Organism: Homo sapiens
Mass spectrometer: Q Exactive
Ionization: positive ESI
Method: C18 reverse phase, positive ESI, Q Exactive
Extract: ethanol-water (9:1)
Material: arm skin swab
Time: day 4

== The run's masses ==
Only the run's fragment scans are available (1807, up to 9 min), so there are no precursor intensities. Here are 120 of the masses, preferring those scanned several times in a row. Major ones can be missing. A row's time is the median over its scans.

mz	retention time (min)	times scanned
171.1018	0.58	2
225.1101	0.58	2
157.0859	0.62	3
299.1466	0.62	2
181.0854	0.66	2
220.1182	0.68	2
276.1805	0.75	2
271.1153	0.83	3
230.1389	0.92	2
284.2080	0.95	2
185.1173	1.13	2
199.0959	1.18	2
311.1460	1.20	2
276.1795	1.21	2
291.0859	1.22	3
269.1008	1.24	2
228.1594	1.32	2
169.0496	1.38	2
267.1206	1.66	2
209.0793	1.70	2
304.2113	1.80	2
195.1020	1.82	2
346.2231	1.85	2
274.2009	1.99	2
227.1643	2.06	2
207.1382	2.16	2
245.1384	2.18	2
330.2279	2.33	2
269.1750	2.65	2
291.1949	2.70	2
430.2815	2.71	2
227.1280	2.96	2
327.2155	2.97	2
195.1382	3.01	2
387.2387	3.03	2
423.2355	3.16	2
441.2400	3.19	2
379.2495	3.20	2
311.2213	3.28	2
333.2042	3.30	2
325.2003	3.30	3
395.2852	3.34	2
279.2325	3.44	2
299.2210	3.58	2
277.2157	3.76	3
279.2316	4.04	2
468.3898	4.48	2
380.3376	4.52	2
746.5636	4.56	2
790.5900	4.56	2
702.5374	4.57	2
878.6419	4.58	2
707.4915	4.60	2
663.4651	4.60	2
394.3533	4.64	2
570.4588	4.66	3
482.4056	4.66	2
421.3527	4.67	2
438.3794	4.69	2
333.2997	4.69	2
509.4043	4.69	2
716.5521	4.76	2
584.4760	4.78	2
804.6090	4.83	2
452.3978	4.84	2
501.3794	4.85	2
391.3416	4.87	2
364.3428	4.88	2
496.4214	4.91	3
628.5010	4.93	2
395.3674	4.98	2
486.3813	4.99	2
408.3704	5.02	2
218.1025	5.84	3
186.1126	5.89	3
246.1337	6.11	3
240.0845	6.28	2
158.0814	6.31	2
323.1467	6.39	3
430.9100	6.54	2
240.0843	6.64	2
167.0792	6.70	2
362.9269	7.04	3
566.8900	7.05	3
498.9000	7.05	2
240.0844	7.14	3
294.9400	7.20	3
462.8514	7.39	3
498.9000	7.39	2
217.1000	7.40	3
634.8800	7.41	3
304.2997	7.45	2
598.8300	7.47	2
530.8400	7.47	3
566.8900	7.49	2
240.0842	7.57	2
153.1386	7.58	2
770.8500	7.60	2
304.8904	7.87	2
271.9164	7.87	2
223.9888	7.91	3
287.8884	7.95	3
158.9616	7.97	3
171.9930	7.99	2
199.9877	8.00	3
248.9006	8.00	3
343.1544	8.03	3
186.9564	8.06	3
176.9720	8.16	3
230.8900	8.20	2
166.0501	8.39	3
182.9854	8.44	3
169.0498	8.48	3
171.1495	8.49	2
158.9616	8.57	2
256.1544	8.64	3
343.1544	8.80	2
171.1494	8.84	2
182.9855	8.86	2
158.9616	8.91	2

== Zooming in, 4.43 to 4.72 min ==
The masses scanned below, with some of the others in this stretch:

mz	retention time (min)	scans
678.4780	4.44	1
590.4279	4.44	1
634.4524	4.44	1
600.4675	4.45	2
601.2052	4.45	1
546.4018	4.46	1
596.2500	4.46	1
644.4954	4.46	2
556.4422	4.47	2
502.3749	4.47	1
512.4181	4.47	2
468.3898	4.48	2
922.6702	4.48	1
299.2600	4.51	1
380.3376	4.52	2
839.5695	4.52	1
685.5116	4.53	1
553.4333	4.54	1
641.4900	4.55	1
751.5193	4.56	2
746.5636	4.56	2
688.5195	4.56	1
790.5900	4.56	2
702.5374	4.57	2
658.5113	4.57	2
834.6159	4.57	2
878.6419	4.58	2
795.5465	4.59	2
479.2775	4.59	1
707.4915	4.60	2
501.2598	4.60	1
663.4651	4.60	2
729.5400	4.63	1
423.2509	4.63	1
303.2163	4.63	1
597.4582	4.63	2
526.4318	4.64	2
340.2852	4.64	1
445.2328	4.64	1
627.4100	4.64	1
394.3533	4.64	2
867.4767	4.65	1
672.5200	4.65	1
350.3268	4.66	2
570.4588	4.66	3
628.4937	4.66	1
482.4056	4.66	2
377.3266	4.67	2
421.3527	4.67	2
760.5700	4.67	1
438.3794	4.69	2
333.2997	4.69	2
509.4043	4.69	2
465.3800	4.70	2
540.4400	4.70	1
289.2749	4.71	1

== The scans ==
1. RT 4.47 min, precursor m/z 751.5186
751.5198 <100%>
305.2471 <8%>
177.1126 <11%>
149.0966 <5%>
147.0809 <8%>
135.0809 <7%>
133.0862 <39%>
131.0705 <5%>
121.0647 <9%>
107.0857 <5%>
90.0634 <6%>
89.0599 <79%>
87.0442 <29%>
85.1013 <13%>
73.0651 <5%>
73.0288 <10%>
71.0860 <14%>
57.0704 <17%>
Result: Likely formula C37H76O13 ([M+Na]+, ion C37H76NaO13+). Another ion of the same compound would help confirm this.
Assigned peaks: 751.5198 C37H76NaO13+ (precursor) | 177.1126 C8H17O4+ | 149.0966 C10H13O+ | 147.0809 C10H11O+ | 135.0809 C9H11O+ | 133.0862 C6H13O3+ | 131.0705 C6H11O3+ | 121.0647 C8H9O+ | 107.0857 C8H11+ | 89.0599 C4H9O2+ | 87.0442 C4H7O2+ | 85.1013 C6H13+ | 73.0651 C4H9O+ | 73.0288 C3H5O2+ | 71.0860 C5H11+ | 57.0704 C4H9+

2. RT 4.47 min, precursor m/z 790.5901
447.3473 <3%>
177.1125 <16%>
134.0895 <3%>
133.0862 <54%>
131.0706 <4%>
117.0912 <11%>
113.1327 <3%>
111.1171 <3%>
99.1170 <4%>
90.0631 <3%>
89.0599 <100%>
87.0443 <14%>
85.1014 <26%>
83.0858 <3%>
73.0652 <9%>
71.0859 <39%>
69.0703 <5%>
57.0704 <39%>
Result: Likely formula C39H80O14 ([M+NH4]+, ion C39H84NO14+). Likely class: Organooxygen compounds.
Chance of each structure for C39H80O14 [M+NH4]+: CCCCCCCCCCCCCOCCOCCOCCOCCOCCOCCOCCOCCOCCOCCOCCOCCOCCO (26%) | CC(C)CCCCCCCCCCOCCOCCOCCOCCOCCOCCOCCOCCOCCOCCOCCOCCOCCO (5%) | other (69%)
Assigned peaks: 177.1125 C8H17O4+ | 133.0862 C6H13O3+ | 117.0912 C6H13O2+ | 99.1170 C7H15+ | 89.0599 C4H9O2+ | 87.0443 C4H7O2+ | 85.1014 C6H13+ | 73.0652 C4H9O+ | 71.0859 C5H11+ | 69.0703 C5H9+ | 57.0704 C4H9+

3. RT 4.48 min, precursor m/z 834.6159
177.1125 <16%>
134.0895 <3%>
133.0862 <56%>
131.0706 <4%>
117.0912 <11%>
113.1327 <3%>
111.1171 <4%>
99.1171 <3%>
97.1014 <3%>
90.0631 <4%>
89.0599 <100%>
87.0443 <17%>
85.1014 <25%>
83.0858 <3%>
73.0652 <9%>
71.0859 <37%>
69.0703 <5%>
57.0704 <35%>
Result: Likely formula C41H84O15 ([M+NH4]+, ion C41H88NO15+). Likely class: Organooxygen compounds.
Chance of each structure for C41H84O15 [M+NH4]+: CCCCCCCCCCCCCOCCOCCOCCOCCOCCOCCOCCOCCOCCOCCOCCOCCOCCOCCO (28%) | CC(C)CCCCCCCCCCOCCOCCOCCOCCOCCOCCOCCOCCOCCOCCOCCOCCOCCOCCO (6%) | other (66%)
Assigned peaks: 177.1125 C8H17O4+ | 133.0862 C6H13O3+ | 131.0706 C6H11O3+ | 117.0912 C6H13O2+ | 89.0599 C4H9O2+ | 87.0443 C4H7O2+ | 85.1014 C6H13+ | 73.0652 C4H9O+ | 71.0859 C5H11+ | 69.0703 C5H9+ | 57.0704 C4H9+

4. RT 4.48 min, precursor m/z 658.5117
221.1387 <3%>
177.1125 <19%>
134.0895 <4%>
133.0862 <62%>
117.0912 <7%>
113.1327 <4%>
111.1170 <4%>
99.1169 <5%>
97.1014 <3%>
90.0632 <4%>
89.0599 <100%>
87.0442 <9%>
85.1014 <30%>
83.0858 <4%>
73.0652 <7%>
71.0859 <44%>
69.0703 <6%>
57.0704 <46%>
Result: [M+NH4]+ of C33H68O11; a weak lead is C13-Alcohol-10-ethoxylate, CCCCCCCCCCCCCOCCOCCOCCOCCOCCOCCOCCOCCOCCOCCO or something close to it.
Chance of each structure for C33H68O11 [M+NH4]+: C13-Alcohol-10-ethoxylate, CCCCCCCCCCCCCOCCOCCOCCOCCOCCOCCOCCOCCOCCOCCO (38%) | CC(C)CCCCCCCCCCOCCOCCOCCOCCOCCOCCOCCOCCOCCOCCO (4%) | other (58%)
Assigned peaks: 177.1125 C8H17O4+ | 133.0862 C6H13O3+ | 117.0912 C6H13O2+ | 111.1170 C8H15+ | 99.1169 C7H15+ | 89.0599 C4H9O2+ | 87.0442 C4H7O2+ | 85.1014 C6H13+ | 73.0652 C4H9O+ | 71.0859 C5H11+ | 69.0703 C5H9+ | 57.0704 C4H9+

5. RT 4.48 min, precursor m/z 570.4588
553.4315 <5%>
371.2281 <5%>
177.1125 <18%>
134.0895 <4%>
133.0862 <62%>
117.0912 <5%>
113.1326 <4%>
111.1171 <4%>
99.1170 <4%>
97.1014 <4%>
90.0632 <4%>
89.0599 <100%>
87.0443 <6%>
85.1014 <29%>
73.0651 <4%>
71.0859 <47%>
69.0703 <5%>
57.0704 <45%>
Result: [M+NH4]+ of C29H60O9; a weak lead is CCCCCCCCCCCCCOCCOCCOCCOCCOCCOCCOCCOCCO or something close to it.
Chance of each structure for C29H60O9 [M+NH4]+: CCCCCCCCCCCCCOCCOCCOCCOCCOCCOCCOCCOCCO (41%) | CC(C)CCCCCCCCCCOCCOCCOCCOCCOCCOCCOCCOCCO (10%) | other (49%)
Assigned peaks: 553.4315 C29H61O9+ (loss of NH3) | 371.2281 C16H35O9+ (loss of C13H29N) | 177.1125 C8H17O4+ | 133.0862 C6H13O3+ | 117.0912 C6H13O2+ | 111.1171 C8H15+ | 99.1170 C7H15+ | 89.0599 C4H9O2+ | 87.0443 C4H7O2+ | 85.1014 C6H13+ | 73.0651 C4H9O+ | 71.0859 C5H11+ | 69.0703 C5H9+ | 57.0704 C4H9+

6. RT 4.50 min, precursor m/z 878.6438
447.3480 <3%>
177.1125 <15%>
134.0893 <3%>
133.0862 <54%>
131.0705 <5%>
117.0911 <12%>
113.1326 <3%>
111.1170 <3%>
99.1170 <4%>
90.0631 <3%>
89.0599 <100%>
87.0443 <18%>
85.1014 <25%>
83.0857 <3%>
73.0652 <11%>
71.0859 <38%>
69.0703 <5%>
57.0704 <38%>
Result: [M+NH4]+ of C43H88O16; a weak lead is CCCCCCCCCCCCCOCCOCCOCCOCCOCCOCCOCCOCCOCCOCCOCCOCCOCCOCCOCCO or something close to it. Likely class: Organooxygen compounds.
Chance of each structure for C43H88O16 [M+NH4]+: CCCCCCCCCCCCCOCCOCCOCCOCCOCCOCCOCCOCCOCCOCCOCCOCCOCCOCCOCCO (28%) | CC(C)CCCCCCCCCCOCCOCCOCCOCCOCCOCCOCCOCCOCCOCCOCCOCCOCCOCCOCCO (7%) | other (65%)
Assigned peaks: 177.1125 C8H17O4+ | 133.0862 C6H13O3+ | 131.0705 C6H11O3+ | 117.0911 C6H13O2+ | 89.0599 C4H9O2+ | 87.0443 C4H7O2+ | 85.1014 C6H13+ | 73.0652 C4H9O+ | 71.0859 C5H11+ | 69.0703 C5H9+ | 57.0704 C4H9+

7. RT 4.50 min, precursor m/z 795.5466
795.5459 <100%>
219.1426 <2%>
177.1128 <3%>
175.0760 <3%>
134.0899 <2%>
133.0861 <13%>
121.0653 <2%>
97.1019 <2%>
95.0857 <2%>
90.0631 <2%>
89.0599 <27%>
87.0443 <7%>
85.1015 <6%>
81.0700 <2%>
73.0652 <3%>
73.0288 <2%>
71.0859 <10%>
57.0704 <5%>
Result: Comes out with scan 2, and together they fit one molecule, C39H80O14, as [M+NH4]+ there and [M+Na]+ here. The ion is then C39H80NaO14+.
Assigned peaks: 795.5459 C39H80NaO14+ (precursor) | 177.1128 C8H17O4+ | 175.0760 C11H11O2+ | 133.0861 C6H13O3+ | 121.0653 C8H9O+ | 97.1019 C7H13+ | 95.0857 C7H11+ | 89.0599 C4H9O2+ | 87.0443 C4H7O2+ | 85.1015 C6H13+ | 81.0700 C6H9+ | 73.0652 C4H9O+ | 73.0288 C3H5O2+ | 71.0859 C5H11+ | 57.0704 C4H9+

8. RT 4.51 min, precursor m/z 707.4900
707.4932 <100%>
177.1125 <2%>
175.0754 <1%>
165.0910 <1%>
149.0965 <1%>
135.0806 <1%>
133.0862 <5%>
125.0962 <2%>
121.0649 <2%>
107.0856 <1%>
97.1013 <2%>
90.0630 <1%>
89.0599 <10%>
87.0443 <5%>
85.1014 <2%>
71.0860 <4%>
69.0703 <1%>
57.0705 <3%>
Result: Likely formula C35H72O12 ([M+Na]+, ion C35H72NaO12+). Likely class: Organooxygen compounds. Another ion of the same compound would help confirm this.
Assigned peaks: 707.4932 C35H72NaO12+ (precursor) | 177.1125 C8H17O4+ | 175.0754 C11H11O2+ | 165.0910 C10H13O2+ | 149.0965 C10H13O+ | 135.0806 C9H11O+ | 133.0862 C6H13O3+ | 121.0649 C8H9O+ | 107.0856 C8H11+ | 97.1013 C7H13+ | 89.0599 C4H9O2+ | 87.0443 C4H7O2+ | 85.1014 C6H13+ | 71.0860 C5H11+ | 69.0703 C5H9+ | 57.0705 C4H9+

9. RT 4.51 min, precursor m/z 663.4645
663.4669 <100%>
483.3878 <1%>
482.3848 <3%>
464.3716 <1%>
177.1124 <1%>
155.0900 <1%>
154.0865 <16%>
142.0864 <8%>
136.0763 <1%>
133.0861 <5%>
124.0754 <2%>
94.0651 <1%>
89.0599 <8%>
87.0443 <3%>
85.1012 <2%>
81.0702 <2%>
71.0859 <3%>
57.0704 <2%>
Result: Elutes with scan 4, and the two masses fit one molecule, C33H68O11, as [M+NH4]+ there and [M+Na]+ here. So this ion is probably C33H68NaO11+.

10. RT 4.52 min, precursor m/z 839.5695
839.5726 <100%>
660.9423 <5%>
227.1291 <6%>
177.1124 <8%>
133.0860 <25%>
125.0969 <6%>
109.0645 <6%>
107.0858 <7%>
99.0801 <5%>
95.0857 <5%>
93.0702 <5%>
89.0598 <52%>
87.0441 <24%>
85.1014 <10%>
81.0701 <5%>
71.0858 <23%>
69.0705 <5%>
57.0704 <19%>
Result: Appears at about the same time as scan 3, and the two masses fit one molecule, C41H84O15, as [M+NH4]+ there and [M+Na]+ here. That would make the ion C41H84NaO15+.
Assigned peaks: 839.5726 C41H84NaO15+ (precursor) | 227.1291 C12H19O4+ | 177.1124 C8H17O4+ | 133.0860 C6H13O3+ | 109.0645 C7H9O+ | 107.0858 C8H11+ | 99.0801 C6H11O+ | 95.0857 C7H11+ | 93.0702 C7H9+ | 89.0598 C4H9O2+ | 87.0441 C4H7O2+ | 85.1014 C6H13+ | 81.0701 C6H9+ | 71.0858 C5H11+ | 69.0705 C5H9+ | 57.0704 C4H9+

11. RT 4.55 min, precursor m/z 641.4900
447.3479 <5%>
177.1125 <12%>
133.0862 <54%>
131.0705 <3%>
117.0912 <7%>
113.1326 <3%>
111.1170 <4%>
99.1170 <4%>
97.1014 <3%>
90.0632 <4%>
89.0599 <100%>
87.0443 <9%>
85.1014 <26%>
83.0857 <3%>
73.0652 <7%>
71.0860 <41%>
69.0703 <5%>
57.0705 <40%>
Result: Best ion formula, uncertain: C32H69N2O10+. Another ion of the same compound would help confirm this.
Assigned peaks: 177.1125 C8H17O4+ | 133.0862 C6H13O3+ | 117.0912 C6H13O2+ | 89.0599 C4H9O2+ | 87.0443 C4H7O2+ | 85.1014 C6H13+ | 73.0652 C4H9O+ | 71.0860 C5H11+ | 69.0703 C5H9+ | 57.0705 C4H9+

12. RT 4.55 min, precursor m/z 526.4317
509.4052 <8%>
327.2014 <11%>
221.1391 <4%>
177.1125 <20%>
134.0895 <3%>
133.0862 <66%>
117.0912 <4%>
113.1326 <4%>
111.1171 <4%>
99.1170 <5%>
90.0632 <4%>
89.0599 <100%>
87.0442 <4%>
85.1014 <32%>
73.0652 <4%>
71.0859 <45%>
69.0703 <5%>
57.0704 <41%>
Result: [M+NH4]+ of C27H56O8; a weak lead is CCCCCCCCCCCCCOCCOCCOCCOCCOCCOCCOCCO or something close to it. Likely class: Organooxygen compounds.
Assigned peaks: 509.4052 C27H57O8+ (loss of NH3) | 327.2014 C14H31O8+ (loss of C13H29N) | 113.1326 C8H17+ | 99.1170 C7H15+ | 85.1014 C6H13+ | 73.0652 C4H9O+ | 71.0859 C5H11+ | 69.0703 C5H9+ | 57.0704 C4H9+

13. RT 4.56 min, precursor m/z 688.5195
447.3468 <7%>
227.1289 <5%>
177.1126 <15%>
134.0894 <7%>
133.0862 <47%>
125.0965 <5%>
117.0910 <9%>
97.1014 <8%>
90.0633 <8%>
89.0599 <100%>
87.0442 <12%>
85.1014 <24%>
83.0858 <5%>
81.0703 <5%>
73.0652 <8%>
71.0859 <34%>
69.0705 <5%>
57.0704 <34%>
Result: [M+NH4]+ of C34H70O12; a weak lead is CCCCCCCCCCCCOCCOCCOCCOCCOCCOCCOCCOCCOCCOCCOCCO or something close to it. Likely class: Organooxygen compounds.
Assigned peaks: 227.1289 C12H19O4+ | 177.1126 C8H17O4+ | 133.0862 C6H13O3+ | 117.0910 C6H13O2+ | 97.1014 C7H13+ | 89.0599 C4H9O2+ | 87.0442 C4H7O2+ | 85.1014 C6H13+ | 83.0858 C6H11+ | 81.0703 C6H9+ | 73.0652 C4H9O+ | 71.0859 C5H11+ | 69.0705 C5H9+ | 57.0704 C4H9+

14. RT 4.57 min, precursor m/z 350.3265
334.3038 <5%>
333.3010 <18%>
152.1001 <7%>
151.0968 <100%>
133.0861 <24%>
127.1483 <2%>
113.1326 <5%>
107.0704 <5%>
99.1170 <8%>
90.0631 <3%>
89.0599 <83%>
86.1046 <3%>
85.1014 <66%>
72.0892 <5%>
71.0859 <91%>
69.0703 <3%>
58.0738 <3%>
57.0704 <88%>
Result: [M+NH4]+ of C19H40O4; a weak lead is 2-[2-(2-tridecoxyethoxy)ethoxy]ethanol, CCCCCCCCCCCCCOCCOCCOCCO or something close to it. Likely class: Organooxygen compounds.
Assigned peaks: 333.3010 C19H41O4+ (loss of NH3) | 151.0968 C6H15O4+ (loss of C13H29N) | 113.1326 C8H17+ | 107.0704 C4H11O3+ | 99.1170 C7H15+ | 85.1014 C6H13+ | 71.0859 C5H11+ | 57.0704 C4H9+

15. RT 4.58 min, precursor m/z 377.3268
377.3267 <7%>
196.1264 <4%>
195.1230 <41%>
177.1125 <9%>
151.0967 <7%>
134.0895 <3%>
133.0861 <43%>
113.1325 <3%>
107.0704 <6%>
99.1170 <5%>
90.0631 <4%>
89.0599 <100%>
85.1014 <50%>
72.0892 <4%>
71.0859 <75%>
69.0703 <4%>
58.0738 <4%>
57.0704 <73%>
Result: [M+H]+ of C21H44O5; a weak lead is 2-[2-[2-(2-tridecoxyethoxy)ethoxy]ethoxy]ethanol, CCCCCCCCCCCCCOCCOCCOCCOCCO or something close to it. Likely class: Organooxygen compounds.
Assigned peaks: 377.3267 C21H45O5+ (precursor) | 195.1230 C8H19O5+ (loss of C13H26) | 151.0967 C6H15O4+ | 107.0704 C4H11O3+ | 99.1170 C7H15+ | 85.1014 C6H13+ | 71.0859 C5H11+ | 69.0703 C5H9+ | 57.0704 C4H9+

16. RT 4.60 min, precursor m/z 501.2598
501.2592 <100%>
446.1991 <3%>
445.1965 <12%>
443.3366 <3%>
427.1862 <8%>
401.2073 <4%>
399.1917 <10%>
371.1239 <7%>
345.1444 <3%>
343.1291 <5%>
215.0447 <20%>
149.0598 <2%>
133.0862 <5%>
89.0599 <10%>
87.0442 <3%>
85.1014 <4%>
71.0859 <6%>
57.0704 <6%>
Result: Precursor loses C4H8 to 445.1965. Fragments with one fitting formula: 89.0599 C4H9O2+, 87.0442 C4H7O2+, 85.1014 C6H13+, 71.0859 C5H11+, 57.0704 C4H9+. Often a marker: 89.0599 (polyethylene glycol unit); isomers are possible. Tentative formulas, best first: C27H37N2O7+ 0.14.

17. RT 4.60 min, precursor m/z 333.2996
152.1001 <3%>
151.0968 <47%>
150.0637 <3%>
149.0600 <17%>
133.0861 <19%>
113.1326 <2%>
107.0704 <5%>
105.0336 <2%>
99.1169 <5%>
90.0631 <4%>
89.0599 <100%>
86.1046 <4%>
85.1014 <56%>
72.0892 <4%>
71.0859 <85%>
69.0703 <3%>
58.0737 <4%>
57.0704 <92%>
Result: Comes out with scan 14, and the two masses fit one molecule, C19H40O4, as [M+NH4]+ there and [M+H]+ here. [M+H]+ of C19H40O4; a weak lead is 2-[2-(2-tridecoxyethoxy)ethoxy]ethanol, CCCCCCCCCCCCCOCCOCCOCCO or something close to it. Likely class: Organooxygen compounds.
Assigned peaks: 151.0968 C6H15O4+ (loss of C13H26) | 107.0704 C4H11O3+ | 99.1169 C7H15+ | 85.1014 C6H13+ | 71.0859 C5H11+ | 57.0704 C4H9+

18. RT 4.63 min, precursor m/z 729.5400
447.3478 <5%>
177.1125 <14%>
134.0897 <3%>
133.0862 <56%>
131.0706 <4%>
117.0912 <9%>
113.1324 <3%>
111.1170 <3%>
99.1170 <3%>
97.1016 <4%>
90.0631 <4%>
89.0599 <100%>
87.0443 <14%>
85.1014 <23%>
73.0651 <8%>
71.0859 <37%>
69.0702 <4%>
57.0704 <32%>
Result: Appears at about the same time as scan 1, and together they fit one molecule, C37H76O13, as [M+Na]+ there and [M+H]+ here. So this ion is probably C37H77O13+.
Chance of each structure for C37H76O13 [M+H]+: CCCCCCCCCCCCCOCCOCCOCCOCCOCCOCCOCCOCCOCCOCCOCCOCCO (26%) | CCCCCCC(CCCCC)COCCOCCOCCOCCOCCOCCOCCOCCOCCOCCOCCOCCO (3%) | other (71%)
Assigned peaks: 177.1125 C8H17O4+ | 133.0862 C6H13O3+ | 117.0912 C6H13O2+ | 89.0599 C4H9O2+ | 87.0443 C4H7O2+ | 85.1014 C6H13+ | 73.0651 C4H9O+ | 71.0859 C5H11+ | 57.0704 C4H9+

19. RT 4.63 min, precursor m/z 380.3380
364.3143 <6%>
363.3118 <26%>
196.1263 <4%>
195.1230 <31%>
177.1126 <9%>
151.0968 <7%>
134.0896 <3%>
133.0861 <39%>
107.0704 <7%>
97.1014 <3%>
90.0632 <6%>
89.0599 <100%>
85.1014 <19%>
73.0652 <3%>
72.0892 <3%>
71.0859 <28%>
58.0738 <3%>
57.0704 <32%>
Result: Likely 3,6,9,12-Tetraoxatetracosan-1-ol, CCCCCCCCCCCCOCCOCCOCCOCCO or a close isomer (C20H42O5, [M+NH4]+). Likely class: Organooxygen compounds.
Assigned peaks: 363.3118 C20H43O5+ (loss of NH3) | 195.1230 C8H19O5+ (loss of C12H27N) | 151.0968 C6H15O4+ | 107.0704 C4H11O3+ | 85.1014 C6H13+ | 71.0859 C5H11+ | 57.0704 C4H9+

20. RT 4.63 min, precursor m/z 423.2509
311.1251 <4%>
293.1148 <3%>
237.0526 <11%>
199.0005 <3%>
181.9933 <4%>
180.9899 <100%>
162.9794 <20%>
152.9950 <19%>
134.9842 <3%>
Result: Tentatively dibutyl 2-dibutoxyphosphorylbutanedioate, CCCCOC(=O)CC(C(=O)OCCCC)P(=O)(OCCCC)OCCCC (C20H39O7P, [M+H]+). Likely class: Organic phosphonic acids and derivatives.
Chance of each structure for C20H39O7P [M+H]+: dibutyl 2-dibutoxyphosphorylbutanedioate, CCCCOC(=O)CC(C(=O)OCCCC)P(=O)(OCCCC)OCCCC (63%) | other (37%)
Assigned peaks: 237.0526 C8H14O6P+ (loss of C12H26O) | 180.9899 C4H6O6P+ | 162.9794 C4H4O5P+ | 152.9950 C3H6O5P+

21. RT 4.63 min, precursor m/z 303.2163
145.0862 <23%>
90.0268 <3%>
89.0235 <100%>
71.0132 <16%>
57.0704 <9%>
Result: Tentatively dibutyl 2-butoxybutanedioate, CCCCOC(=O)CC(OCCCC)C(=O)OCCCC (C16H30O5, [M+H]+).
Chance of each structure for C16H30O5 [M+H]+: dibutyl 2-butoxybutanedioate, CCCCOC(=O)CC(OCCCC)C(=O)OCCCC (60%) | bis(2-methylpropyl) 2-(2-methylpropoxy)butanedioate, CC(C)COC(=O)CC(OCC(C)C)C(=O)OCC(C)C (9%) | other (31%)
Assigned peaks: 145.0862 C7H13O3+ (loss of C9H18O2) | 89.0235 C3H5O3+ | 71.0132 C3H3O2+ | 57.0704 C4H9+

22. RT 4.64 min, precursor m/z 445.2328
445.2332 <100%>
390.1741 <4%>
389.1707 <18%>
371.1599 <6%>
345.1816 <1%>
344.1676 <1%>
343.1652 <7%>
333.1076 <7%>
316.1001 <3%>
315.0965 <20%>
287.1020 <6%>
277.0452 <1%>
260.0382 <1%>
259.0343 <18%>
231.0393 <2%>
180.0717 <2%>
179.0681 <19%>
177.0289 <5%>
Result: Elutes with scan 20, and the two masses fit one molecule, C20H39O7P, as [M+H]+ there and [M+Na]+ here. Tentatively dibutyl 2-dibutoxyphosphorylbutanedioate, CCCCOC(=O)CC(C(=O)OCCCC)P(=O)(OCCCC)OCCCC (C20H39O7P, [M+Na]+).
Chance of each structure for C20H39O7P [M+Na]+: dibutyl 2-dibutoxyphosphorylbutanedioate, CCCCOC(=O)CC(C(=O)OCCCC)P(=O)(OCCCC)OCCCC (54%) | CC(C)COC(=O)CC(C(=O)OCC(C)C)P(=O)(OCC(C)C)OCC(C)C (in silico) (6%) | other (40%)
Assigned peaks: 445.2332 C20H39NaO7P+ (precursor) | 389.1707 C16H31NaO7P+ (loss of C4H8) | 371.1599 C16H29NaO6P+ (loss of C4H10O) | 333.1076 C12H23NaO7P+ (loss of C8H16) | 315.0965 C12H21NaO6P+ (loss of C8H18O) | 287.1020 C11H21NaO5P+ (loss of C9H18O2) | 277.0452 C8H15NaO7P+ (loss of C12H24) | 259.0343 C8H13NaO6P+ (loss of C12H26O) | 231.0393 C7H13NaO5P+ | 179.0681 C8H12NaO3+ | 177.0289 C4H11NaO4P+

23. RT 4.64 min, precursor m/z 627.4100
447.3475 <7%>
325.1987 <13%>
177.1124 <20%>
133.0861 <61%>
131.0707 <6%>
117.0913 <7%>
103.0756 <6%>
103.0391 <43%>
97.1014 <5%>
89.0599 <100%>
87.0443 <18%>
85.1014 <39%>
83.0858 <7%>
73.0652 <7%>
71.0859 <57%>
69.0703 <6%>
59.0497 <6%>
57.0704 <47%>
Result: Best ion formula, uncertain: C34H59O10+.
Assigned peaks: 447.3475 C28H47O4+ (loss of C6H12O6) | 131.0707 C6H11O3+ | 117.0913 C6H13O2+ | 103.0756 C5H11O2+ | 103.0391 C4H7O3+ | 97.1014 C7H13+ | 87.0443 C4H7O2+ | 85.1014 C6H13+ | 83.0858 C6H11+ | 73.0652 C4H9O+ | 71.0859 C5H11+ | 69.0703 C5H9+ | 59.0497 C3H7O+ | 57.0704 C4H9+

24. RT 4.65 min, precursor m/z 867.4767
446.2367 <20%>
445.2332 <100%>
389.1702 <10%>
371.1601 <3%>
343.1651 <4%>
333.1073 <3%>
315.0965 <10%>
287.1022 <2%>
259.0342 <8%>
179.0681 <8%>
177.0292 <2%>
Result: Appears at about the same time as scan 20, and the two masses fit one molecule, C20H39O7P, as [M+H]+ there and [2M+Na]+ here. That would make the ion C40H78NaO14P2+.
Assigned peaks: 315.0965 C12H21NaO6P+ | 259.0342 C8H13NaO6P+ | 179.0681 C8H12NaO3+

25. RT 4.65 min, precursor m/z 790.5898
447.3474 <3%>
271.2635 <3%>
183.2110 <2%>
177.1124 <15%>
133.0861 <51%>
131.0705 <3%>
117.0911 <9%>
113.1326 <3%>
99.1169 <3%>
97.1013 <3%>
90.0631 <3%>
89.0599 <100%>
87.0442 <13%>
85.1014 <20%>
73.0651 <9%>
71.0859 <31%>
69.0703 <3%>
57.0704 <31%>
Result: Likely formula C39H80O14 ([M+NH4]+, ion C39H84NO14+). Likely class: Organooxygen compounds.
Chance of each structure for C39H80O14 [M+NH4]+: CCCCCCCCCCCCCOCCOCCOCCOCCOCCOCCOCCOCCOCCOCCOCCOCCOCCO (26%) | CC(C)CCCCCCCCCCOCCOCCOCCOCCOCCOCCOCCOCCOCCOCCOCCOCCOCCO (5%) | other (69%)
Assigned peaks: 177.1124 C8H17O4+ | 133.0861 C6H13O3+ | 117.0911 C6H13O2+ | 89.0599 C4H9O2+ | 87.0442 C4H7O2+ | 85.1014 C6H13+ | 73.0651 C4H9O+ | 71.0859 C5H11+ | 57.0704 C4H9+

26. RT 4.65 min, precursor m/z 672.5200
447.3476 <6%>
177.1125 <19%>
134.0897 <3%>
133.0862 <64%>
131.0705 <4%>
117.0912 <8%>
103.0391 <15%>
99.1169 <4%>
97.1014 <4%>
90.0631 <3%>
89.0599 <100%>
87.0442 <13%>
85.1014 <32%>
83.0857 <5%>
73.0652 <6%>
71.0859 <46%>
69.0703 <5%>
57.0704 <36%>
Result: Fragments with one fitting formula: 103.0391 C4H7O3+, 89.0599 C4H9O2+, 87.0442 C4H7O2+, 85.1014 C6H13+, 83.0857 C6H11+, 71.0859 C5H11+, 57.0704 C4H9+. Often a marker: 89.0599 (polyethylene glycol unit); isomers are possible.

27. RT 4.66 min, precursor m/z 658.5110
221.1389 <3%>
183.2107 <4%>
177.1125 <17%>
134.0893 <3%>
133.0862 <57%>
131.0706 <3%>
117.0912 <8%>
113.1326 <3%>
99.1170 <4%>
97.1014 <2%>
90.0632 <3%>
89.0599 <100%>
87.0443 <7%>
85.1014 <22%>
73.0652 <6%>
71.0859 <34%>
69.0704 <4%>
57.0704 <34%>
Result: [M+NH4]+ of C33H68O11; a weak lead is C13-Alcohol-10-ethoxylate, CCCCCCCCCCCCCOCCOCCOCCOCCOCCOCCOCCOCCOCCOCCO or something close to it. Likely class: Organooxygen compounds.
Chance of each structure for C33H68O11 [M+NH4]+: C13-Alcohol-10-ethoxylate, CCCCCCCCCCCCCOCCOCCOCCOCCOCCOCCOCCOCCOCCOCCO (38%) | CC(C)CCCCCCCCCCOCCOCCOCCOCCOCCOCCOCCOCCOCCOCCO (4%) | other (58%)
Assigned peaks: 177.1125 C8H17O4+ | 133.0862 C6H13O3+ | 117.0912 C6H13O2+ | 89.0599 C4H9O2+ | 87.0443 C4H7O2+ | 85.1014 C6H13+ | 73.0652 C4H9O+ | 71.0859 C5H11+ | 57.0704 C4H9+

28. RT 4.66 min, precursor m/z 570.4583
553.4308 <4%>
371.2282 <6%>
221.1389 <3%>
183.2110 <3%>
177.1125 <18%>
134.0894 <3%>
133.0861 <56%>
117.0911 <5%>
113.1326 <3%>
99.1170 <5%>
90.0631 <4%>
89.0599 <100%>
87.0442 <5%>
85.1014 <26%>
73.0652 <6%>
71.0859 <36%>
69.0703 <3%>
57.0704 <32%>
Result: [M+NH4]+ of C29H60O9; a weak lead is CCCCCCCCCCCCCOCCOCCOCCOCCOCCOCCOCCOCCO or something close to it. Likely class: Organooxygen compounds.
Assigned peaks: 371.2282 C16H35O9+ (loss of C13H29N) | 177.1125 C8H17O4+ | 133.0861 C6H13O3+ | 117.0911 C6H13O2+ | 99.1170 C7H15+ | 89.0599 C4H9O2+ | 87.0442 C4H7O2+ | 85.1014 C6H13+ | 73.0652 C4H9O+ | 71.0859 C5H11+ | 57.0704 C4H9+

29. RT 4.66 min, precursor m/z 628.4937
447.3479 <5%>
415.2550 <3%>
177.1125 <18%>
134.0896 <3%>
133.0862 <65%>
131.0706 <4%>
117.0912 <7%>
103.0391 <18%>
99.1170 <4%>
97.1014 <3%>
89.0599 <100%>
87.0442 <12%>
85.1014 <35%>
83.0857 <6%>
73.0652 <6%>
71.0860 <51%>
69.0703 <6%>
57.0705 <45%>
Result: Fragments with one fitting formula: 103.0391 C4H7O3+, 89.0599 C4H9O2+, 87.0442 C4H7O2+, 85.1014 C6H13+, 83.0857 C6H11+, 71.0860 C5H11+, 69.0703 C5H9+, 57.0705 C4H9+. Often a marker: 89.0599 (polyethylene glycol unit); isomers are possible.

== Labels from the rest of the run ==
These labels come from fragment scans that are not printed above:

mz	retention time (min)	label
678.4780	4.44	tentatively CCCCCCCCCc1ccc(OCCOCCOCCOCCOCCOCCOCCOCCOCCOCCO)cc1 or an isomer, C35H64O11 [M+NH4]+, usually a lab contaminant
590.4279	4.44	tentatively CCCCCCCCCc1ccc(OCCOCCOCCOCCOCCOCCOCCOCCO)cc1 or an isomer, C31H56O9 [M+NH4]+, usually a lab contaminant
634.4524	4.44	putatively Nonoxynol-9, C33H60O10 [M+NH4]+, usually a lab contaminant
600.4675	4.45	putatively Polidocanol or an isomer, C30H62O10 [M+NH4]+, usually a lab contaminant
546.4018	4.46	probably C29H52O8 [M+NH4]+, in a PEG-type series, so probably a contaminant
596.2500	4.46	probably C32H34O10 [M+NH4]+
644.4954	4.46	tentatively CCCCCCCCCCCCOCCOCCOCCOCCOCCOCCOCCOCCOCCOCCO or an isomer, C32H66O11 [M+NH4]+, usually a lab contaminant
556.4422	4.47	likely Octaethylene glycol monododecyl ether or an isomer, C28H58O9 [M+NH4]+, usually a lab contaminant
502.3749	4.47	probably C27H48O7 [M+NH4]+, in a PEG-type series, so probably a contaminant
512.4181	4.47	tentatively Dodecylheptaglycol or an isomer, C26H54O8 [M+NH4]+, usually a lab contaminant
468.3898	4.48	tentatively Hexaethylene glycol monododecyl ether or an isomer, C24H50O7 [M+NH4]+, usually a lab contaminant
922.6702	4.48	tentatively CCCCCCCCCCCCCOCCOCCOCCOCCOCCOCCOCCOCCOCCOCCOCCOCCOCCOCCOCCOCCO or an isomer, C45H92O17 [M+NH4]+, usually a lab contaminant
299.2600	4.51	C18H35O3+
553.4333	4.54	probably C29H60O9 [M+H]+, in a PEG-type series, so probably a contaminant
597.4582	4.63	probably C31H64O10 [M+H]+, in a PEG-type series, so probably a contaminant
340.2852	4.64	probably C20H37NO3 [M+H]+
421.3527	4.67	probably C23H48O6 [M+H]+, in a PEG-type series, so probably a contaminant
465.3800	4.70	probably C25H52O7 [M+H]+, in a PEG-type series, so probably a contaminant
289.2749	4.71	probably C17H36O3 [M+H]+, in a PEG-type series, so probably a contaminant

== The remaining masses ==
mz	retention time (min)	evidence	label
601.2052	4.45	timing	probably [M+Na]+ of the molecule that gives 596.2500 (C32H34O10)
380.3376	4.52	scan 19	likely 3,6,9,12-Tetraoxatetracosan-1-ol or an isomer, C20H42O5 [M+NH4]+, usually a lab contaminant
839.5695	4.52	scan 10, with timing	probably [M+Na]+ of the molecule that gives 834.6159 (C41H84O15)
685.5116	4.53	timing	probably [M+H]+ of the molecule that gives 707.4915 (C35H72O12)
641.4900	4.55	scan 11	tentatively C32H69N2O10+
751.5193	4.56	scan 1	probably C37H76O13 [M+Na]+
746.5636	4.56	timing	probably [M+NH4]+ of the molecule that gives 751.5193 (C37H76O13)
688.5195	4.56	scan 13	tentatively CCCCCCCCCCCCOCCOCCOCCOCCOCCOCCOCCOCCOCCOCCOCCO or an isomer, C34H70O12 [M+NH4]+, usually a lab contaminant
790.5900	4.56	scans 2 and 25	probably C39H80O14 [M+NH4]+
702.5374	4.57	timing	probably [M+NH4]+ of the molecule that gives 707.4915 (C35H72O12)
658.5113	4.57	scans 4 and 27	tentatively C13-Alcohol-10-ethoxylate or an isomer, C33H68O11 [M+NH4]+, usually a lab contaminant
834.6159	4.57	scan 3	probably C41H84O15 [M+NH4]+
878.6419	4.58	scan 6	tentatively CCCCCCCCCCCCCOCCOCCOCCOCCOCCOCCOCCOCCOCCOCCOCCOCCOCCOCCOCCO or an isomer, C43H88O16 [M+NH4]+, usually a lab contaminant
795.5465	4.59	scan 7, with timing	probably [M+Na]+ of the molecule that gives 790.5900 (C39H80O14)
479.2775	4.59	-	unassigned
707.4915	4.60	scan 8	probably C35H72O12 [M+Na]+
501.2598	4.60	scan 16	unassigned
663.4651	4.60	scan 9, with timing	probably [M+Na]+ of the molecule that gives 658.5113 (tentatively C13-Alcohol-10-ethoxylate or an isomer), usually a lab contaminant
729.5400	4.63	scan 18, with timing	probably [M+H]+ of the molecule that gives 751.5193 (C37H76O13)
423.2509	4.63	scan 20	tentatively dibutyl 2-dibutoxyphosphorylbutanedioate, C20H39O7P [M+H]+, usually a lab contaminant
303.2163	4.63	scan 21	tentatively dibutyl 2-butoxybutanedioate, C16H30O5 [M+H]+, usually a lab contaminant
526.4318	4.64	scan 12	tentatively CCCCCCCCCCCCCOCCOCCOCCOCCOCCOCCOCCO or an isomer, C27H56O8 [M+NH4]+, usually a lab contaminant
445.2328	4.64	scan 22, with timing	probably [M+Na]+ of the molecule that gives 423.2509 (tentatively dibutyl 2-dibutoxyphosphorylbutanedioate), usually a lab contaminant
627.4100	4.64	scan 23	tentatively C34H59O10+
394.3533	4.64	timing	probably [M+NH4]+ of the molecule that gives 377.3266 (C21H44O5), usually a lab contaminant
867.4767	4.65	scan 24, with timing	probably [2M+Na]+ of the molecule that gives 423.2509 (tentatively dibutyl 2-dibutoxyphosphorylbutanedioate), usually a lab contaminant
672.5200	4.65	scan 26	unassigned
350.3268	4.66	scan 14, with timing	probably [M+NH4]+ of the molecule that gives 333.2997 (tentatively 2-[2-(2-tridecoxyethoxy)ethoxy]ethanol or an isomer), usually a lab contaminant
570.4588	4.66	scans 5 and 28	tentatively CCCCCCCCCCCCCOCCOCCOCCOCCOCCOCCOCCOCCO or an isomer, C29H60O9 [M+NH4]+, usually a lab contaminant
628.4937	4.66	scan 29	unassigned
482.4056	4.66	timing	probably [M+NH4]+ of the molecule that gives 465.3800 (C25H52O7), in a PEG-type series, so probably a contaminant
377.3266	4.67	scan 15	tentatively 2-[2-[2-(2-tridecoxyethoxy)ethoxy]ethoxy]ethanol or an isomer, C21H44O5 [M+H]+, usually a lab contaminant
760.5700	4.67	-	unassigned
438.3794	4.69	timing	probably [M+NH4]+ of the molecule that gives 421.3527 (C23H48O6), in a PEG-type series, so probably a contaminant
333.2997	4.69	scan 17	tentatively 2-[2-(2-tridecoxyethoxy)ethoxy]ethanol or an isomer, C19H40O4 [M+H]+, usually a lab contaminant
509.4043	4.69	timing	probably [M+H]+ of the molecule that gives 526.4318 (tentatively CCCCCCCCCCCCCOCCOCCOCCOCCOCCOCCOCCO or an isomer), usually a lab contaminant
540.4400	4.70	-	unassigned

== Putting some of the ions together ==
- At 4.46 min, 2 masses probably come from one molecule, C32H34O10: 596.2500 [M+NH4]+ and 601.2052 [M+Na]+.
- At 4.56 min, 3 masses probably come from one molecule, C37H76O13: 751.5193 [M+Na]+, 729.5400 [M+H]+ and 746.5636 [M+NH4]+.
- At 4.56 min, 2 masses probably come from one molecule, C39H80O14: 790.5900 [M+NH4]+ and 795.5465 [M+Na]+.
- At 4.57 min, 2 masses probably come from one molecule, tentatively C13-Alcohol-10-ethoxylate or an isomer (C33H68O11), usually a lab contaminant: 658.5113 [M+NH4]+ and 663.4651 [M+Na]+.
- At 4.57 min, 2 masses probably come from one molecule, C41H84O15: 834.6159 [M+NH4]+ and 839.5695 [M+Na]+.
- At 4.60 min, 3 masses probably come from one molecule, C35H72O12: 707.4915 [M+Na]+, 685.5116 [M+H]+ and 702.5374 [M+NH4]+.
- At 4.63 min, 3 masses probably come from one molecule, tentatively dibutyl 2-dibutoxyphosphorylbutanedioate (C20H39O7P), usually a lab contaminant: 423.2509 [M+H]+, 445.2328 [M+Na]+ and 867.4767 [2M+Na]+.
- At 4.64 min, 2 masses probably come from one molecule, tentatively CCCCCCCCCCCCCOCCOCCOCCOCCOCCOCCOCCO or an isomer (C27H56O8), usually a lab contaminant: 526.4318 [M+NH4]+ and 509.4043 [M+H]+.
- At 4.67 min, 2 masses probably come from one molecule, tentatively 2-[2-[2-(2-tridecoxyethoxy)ethoxy]ethoxy]ethanol or an isomer (C21H44O5), usually a lab contaminant: 377.3266 [M+H]+ and 394.3533 [M+NH4]+.
- At 4.67 min, 2 masses probably come from one molecule, C23H48O6, in a PEG-type series, so probably a contaminant: 421.3527 [M+H]+ and 438.3794 [M+NH4]+.
- At 4.69 min, 2 masses probably come from one molecule, tentatively 2-[2-(2-tridecoxyethoxy)ethoxy]ethanol or an isomer (C19H40O4), usually a lab contaminant: 333.2997 [M+H]+ and 350.3268 [M+NH4]+.
- At 4.70 min, 2 masses probably come from one molecule, C25H52O7, in a PEG-type series, so probably a contaminant: 465.3800 [M+H]+ and 482.4056 [M+NH4]+.